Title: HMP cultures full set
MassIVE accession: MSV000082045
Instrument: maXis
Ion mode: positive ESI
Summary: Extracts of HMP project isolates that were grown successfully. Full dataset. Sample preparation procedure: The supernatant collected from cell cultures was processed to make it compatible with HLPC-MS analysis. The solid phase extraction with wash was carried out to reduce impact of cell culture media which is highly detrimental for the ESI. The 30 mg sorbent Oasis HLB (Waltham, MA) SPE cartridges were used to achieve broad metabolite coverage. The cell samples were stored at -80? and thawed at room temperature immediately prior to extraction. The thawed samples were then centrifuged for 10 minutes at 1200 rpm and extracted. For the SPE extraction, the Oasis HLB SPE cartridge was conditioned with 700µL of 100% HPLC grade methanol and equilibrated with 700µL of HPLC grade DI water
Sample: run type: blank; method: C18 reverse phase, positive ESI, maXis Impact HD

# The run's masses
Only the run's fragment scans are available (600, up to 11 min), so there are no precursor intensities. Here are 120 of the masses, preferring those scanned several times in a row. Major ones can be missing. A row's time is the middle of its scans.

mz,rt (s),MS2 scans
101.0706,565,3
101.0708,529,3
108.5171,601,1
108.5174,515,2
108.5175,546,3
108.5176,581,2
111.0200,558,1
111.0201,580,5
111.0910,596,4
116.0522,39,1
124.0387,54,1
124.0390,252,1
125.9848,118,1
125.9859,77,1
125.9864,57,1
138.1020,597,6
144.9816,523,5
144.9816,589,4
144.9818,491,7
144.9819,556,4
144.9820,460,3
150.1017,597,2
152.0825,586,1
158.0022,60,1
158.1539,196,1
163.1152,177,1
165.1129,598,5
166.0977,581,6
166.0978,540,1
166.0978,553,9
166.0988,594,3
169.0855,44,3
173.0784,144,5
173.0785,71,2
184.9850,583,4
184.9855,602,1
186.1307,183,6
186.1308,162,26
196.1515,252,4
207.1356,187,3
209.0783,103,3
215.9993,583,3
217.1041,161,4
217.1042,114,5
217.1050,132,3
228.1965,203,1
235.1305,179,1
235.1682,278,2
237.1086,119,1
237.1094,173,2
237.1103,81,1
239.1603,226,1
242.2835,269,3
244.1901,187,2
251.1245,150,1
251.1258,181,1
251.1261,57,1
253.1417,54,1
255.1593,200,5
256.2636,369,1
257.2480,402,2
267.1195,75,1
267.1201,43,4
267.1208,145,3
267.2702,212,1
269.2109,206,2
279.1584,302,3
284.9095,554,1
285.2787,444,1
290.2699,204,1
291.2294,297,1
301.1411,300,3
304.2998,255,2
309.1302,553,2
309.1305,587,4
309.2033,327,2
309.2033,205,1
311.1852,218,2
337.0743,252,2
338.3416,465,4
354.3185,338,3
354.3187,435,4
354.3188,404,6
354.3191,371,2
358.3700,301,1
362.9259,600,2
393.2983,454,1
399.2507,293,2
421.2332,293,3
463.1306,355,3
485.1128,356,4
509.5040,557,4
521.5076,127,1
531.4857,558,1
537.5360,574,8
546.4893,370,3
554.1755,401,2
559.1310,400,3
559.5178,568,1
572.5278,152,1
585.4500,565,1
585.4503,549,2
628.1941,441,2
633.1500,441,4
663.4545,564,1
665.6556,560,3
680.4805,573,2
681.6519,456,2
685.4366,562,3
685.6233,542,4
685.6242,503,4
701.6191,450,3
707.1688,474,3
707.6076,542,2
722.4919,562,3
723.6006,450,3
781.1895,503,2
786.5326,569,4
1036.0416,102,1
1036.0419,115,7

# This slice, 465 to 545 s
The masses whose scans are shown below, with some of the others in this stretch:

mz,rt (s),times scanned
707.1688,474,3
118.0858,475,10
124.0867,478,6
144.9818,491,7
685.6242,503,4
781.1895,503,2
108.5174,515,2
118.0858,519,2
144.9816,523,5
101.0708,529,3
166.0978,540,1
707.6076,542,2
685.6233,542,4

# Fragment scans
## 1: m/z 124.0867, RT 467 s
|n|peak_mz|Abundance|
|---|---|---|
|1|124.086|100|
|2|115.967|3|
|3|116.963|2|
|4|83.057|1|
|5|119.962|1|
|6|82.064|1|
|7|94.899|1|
Tentative composition C6H10N3+.

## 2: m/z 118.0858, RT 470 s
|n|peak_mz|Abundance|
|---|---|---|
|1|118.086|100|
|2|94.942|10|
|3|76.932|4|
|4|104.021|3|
Tentative composition C5H12NO2+.

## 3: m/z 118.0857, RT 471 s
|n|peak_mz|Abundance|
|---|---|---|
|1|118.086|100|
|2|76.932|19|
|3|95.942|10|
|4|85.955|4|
Tentative composition C5H12NO2+.

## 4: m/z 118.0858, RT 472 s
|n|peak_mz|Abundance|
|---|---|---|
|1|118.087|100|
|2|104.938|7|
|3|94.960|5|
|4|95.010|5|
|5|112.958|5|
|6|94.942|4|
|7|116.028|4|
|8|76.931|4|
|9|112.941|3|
Tentative composition C5H12NO2+.

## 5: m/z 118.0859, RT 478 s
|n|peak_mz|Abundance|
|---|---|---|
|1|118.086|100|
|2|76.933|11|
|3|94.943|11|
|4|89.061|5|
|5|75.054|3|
The ion is C5H12NO2+.

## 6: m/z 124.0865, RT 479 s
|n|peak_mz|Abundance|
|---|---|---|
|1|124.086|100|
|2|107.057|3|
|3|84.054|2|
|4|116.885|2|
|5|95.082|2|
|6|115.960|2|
Likely formula C6H9N3 ([M+H]+, ion C6H10N3+).

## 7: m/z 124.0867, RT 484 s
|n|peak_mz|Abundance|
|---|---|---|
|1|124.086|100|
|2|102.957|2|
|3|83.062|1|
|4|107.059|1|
Tentative composition C6H10N3+. This scan alone may not settle the call.

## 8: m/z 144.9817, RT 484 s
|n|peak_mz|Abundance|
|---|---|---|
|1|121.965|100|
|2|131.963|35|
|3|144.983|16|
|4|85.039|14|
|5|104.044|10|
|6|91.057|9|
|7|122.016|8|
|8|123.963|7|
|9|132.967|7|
Likely inorganic or metal-containing ion. Estimated probability 0.80.

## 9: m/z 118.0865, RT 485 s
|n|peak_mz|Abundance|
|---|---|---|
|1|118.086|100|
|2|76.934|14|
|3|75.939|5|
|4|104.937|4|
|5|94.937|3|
The ion is C5H12NO2+. This scan alone may not settle the call.

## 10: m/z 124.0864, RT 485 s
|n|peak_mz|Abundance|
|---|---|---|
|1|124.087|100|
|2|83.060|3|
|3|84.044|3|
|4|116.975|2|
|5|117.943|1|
Tentative composition C6H10N3+.

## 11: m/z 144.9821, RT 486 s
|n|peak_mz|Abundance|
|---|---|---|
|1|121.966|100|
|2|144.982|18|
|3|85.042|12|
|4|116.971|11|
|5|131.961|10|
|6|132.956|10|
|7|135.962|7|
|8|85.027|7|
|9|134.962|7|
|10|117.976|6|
Likely inorganic or metal-containing ion. Estimated probability 0.80.

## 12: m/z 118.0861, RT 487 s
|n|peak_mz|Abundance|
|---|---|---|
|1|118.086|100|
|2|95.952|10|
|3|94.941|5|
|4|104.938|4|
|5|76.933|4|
The ion is C5H12NO2+.

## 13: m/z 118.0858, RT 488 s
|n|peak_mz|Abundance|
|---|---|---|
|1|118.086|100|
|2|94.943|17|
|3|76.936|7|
Tentative composition C5H12NO2+. This scan alone may not settle the call.

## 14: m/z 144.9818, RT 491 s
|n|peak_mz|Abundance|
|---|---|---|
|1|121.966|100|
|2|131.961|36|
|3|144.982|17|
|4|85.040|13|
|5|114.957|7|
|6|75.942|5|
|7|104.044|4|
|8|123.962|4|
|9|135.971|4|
Likely inorganic or metal-containing ion. Estimated probability 0.80.

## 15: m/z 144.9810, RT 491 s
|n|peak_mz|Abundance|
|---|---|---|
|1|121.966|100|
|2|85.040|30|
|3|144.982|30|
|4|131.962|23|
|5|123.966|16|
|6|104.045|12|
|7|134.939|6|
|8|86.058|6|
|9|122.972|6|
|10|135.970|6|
Likely inorganic or metal-containing ion. Estimated probability 0.80.

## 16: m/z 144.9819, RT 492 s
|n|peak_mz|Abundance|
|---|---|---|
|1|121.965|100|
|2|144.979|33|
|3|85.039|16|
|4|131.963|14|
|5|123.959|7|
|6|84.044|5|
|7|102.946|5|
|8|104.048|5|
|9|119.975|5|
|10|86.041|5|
Likely inorganic or metal-containing ion. Estimated probability 0.80.

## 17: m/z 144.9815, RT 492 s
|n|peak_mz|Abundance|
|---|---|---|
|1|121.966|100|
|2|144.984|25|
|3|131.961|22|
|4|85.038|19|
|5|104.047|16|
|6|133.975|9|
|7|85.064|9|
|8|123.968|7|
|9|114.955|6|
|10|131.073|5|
Tentative composition C2H7ClO3P+. This scan alone may not settle the call. Some main peaks are unassigned, so the spectrum may be mixed.

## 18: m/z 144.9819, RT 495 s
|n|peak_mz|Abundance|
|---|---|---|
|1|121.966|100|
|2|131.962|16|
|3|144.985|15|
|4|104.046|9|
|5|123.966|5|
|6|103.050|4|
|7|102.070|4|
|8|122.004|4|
Tentative composition C5H2N2NaS+. This scan alone may not settle the call. Some main peaks are unassigned, so the spectrum may be mixed.

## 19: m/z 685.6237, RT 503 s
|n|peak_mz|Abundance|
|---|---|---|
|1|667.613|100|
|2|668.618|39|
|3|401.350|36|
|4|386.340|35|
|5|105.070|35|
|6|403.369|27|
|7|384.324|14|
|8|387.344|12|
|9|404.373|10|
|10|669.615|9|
Likely formula C44H80N2O3 ([M+H]+, ion C44H81N2O3+). Estimated probability 0.95. Likely class: Fatty Acyls.
Peak formulas, by exact mass: 667.613 C44H79N2O2+ (H2O lost); 403.369 C26H47N2O+; 401.350 C26H45N2O+; 386.340 C26H44NO+; 384.324 C26H42NO+; 105.070 C8H9+

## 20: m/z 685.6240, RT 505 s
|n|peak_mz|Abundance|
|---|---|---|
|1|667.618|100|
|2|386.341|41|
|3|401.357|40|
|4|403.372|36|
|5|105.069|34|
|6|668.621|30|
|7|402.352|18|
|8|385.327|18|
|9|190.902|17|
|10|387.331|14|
Tentative composition C44H81N2O3+.

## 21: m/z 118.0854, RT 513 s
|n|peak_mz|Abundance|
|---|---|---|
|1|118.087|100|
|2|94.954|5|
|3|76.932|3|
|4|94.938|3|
Tentative composition C5H12NO2+. This scan alone may not settle the call.

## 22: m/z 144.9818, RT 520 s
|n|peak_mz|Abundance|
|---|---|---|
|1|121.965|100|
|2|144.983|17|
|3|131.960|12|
Likely inorganic or metal-containing ion. Estimated probability 0.80.

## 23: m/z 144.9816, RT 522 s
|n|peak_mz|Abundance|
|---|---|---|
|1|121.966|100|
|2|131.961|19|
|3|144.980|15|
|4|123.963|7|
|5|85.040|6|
Likely inorganic or metal-containing ion. Estimated probability 0.80.

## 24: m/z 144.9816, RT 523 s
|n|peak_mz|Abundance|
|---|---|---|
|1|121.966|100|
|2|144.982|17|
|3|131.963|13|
Likely inorganic or metal-containing ion. Estimated probability 0.80.

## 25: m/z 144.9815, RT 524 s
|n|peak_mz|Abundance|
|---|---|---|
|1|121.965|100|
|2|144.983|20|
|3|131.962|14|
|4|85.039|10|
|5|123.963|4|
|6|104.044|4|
Likely inorganic or metal-containing ion. Estimated probability 0.80.

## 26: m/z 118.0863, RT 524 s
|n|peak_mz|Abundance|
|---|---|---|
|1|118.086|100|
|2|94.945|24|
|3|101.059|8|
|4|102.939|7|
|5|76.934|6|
The ion is C5H12NO2+.

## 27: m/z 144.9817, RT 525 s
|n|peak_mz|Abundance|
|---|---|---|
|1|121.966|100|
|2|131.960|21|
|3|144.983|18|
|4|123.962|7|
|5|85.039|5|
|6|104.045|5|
Likely inorganic or metal-containing ion. Estimated probability 0.80.

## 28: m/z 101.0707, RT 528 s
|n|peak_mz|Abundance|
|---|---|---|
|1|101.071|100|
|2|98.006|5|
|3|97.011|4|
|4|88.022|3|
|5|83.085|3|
Tentative composition C4H9N2O+. This scan alone may not settle the call.

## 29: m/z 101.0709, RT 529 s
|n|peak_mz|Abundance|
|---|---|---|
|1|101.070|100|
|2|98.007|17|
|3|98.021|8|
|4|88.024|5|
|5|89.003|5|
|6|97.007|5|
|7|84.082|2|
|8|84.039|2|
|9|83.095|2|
Tentative composition C4H9N2O+. This scan alone may not settle the call.

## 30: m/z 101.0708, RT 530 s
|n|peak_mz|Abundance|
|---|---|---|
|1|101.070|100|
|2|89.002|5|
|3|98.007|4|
Tentative composition C4H9N2O+. This scan alone may not settle the call.

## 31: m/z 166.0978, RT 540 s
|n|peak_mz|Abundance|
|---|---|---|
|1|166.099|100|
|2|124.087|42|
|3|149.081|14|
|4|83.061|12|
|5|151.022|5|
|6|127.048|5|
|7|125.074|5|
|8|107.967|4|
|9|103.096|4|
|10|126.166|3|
Precursor loses C2H2O to 124.087. Fragments with one fitting formula: 83.061 C4H7N2+.

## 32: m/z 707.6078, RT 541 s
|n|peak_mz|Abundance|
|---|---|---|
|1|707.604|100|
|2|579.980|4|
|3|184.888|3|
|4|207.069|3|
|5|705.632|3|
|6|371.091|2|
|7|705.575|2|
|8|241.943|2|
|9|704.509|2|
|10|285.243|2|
The ion is C44H80N2NaO3+. Another ion of the same compound would help confirm this.

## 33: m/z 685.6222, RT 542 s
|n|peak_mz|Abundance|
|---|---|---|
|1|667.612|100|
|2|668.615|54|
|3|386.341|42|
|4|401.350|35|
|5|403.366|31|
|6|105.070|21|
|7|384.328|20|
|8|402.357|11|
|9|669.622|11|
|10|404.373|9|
Likely formula C44H80N2O3 ([M+H]+, ion C44H81N2O3+). Estimated probability 0.96.
Peak formulas, by exact mass: 668.615 C44H80N2O2+•; 667.612 C44H79N2O2+ (H2O lost); 403.366 C26H47N2O+; 402.357 C26H46N2O+•; 401.350 C26H45N2O+; 386.341 C26H44NO+; 105.070 C8H9+

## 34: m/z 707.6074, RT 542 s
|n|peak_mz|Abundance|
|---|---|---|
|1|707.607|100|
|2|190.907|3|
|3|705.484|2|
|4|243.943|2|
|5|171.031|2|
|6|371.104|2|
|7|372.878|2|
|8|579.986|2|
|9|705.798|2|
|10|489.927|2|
Comes out with scan 33, and the two masses fit one molecule, C44H80N2O3, as [M+H]+ there and [M+Na]+ here. The ion is then C44H80N2NaO3+.

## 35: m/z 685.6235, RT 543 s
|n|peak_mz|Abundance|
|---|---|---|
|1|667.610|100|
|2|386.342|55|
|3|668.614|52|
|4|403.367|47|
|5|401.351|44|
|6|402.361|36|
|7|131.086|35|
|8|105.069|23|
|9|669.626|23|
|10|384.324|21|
Likely formula C44H77NO3 ([M+NH4]+, ion C44H81N2O3+). Estimated probability 0.75.
Peak formulas, by exact mass: 668.614 C44H80N2O2+•; 667.610 C44H79N2O2+ (H2O lost); 403.367 C26H47N2O+; 402.361 C26H46N2O+•; 401.351 C26H45N2O+; 386.342 C26H44NO+; 384.324 C26H42NO+; 131.086 C10H11+; 105.069 C8H9+

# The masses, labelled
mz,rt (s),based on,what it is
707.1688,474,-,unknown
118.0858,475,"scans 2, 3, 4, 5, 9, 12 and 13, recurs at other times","tentatively C5H12NO2+ (perhaps background, or a peak's tail)"
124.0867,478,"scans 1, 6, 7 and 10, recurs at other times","probably C6H9N3 [M+H]+ (perhaps background, or a peak's tail)"
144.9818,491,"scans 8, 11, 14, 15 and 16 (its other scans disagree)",probably an inorganic or metal-containing ion
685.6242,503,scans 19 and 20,probably C44H80N2O3 [M+H]+
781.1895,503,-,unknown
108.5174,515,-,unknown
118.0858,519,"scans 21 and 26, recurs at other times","tentatively C5H12NO2+ (perhaps background, or a peak's tail)"
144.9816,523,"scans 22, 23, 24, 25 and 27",probably an inorganic or metal-containing ion
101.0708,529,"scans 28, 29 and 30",tentatively C4H9N2O+
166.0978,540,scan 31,unknown
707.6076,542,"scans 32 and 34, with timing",probably [M+Na]+ of the molecule that gives 685.6233 (C44H80N2O3)
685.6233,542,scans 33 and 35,probably C44H80N2O3 [M+H]+

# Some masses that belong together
- At 542 s, 2 masses probably come from one molecule, C44H80N2O3: 685.6233 [M+H]+ and 707.6076 [M+Na]+.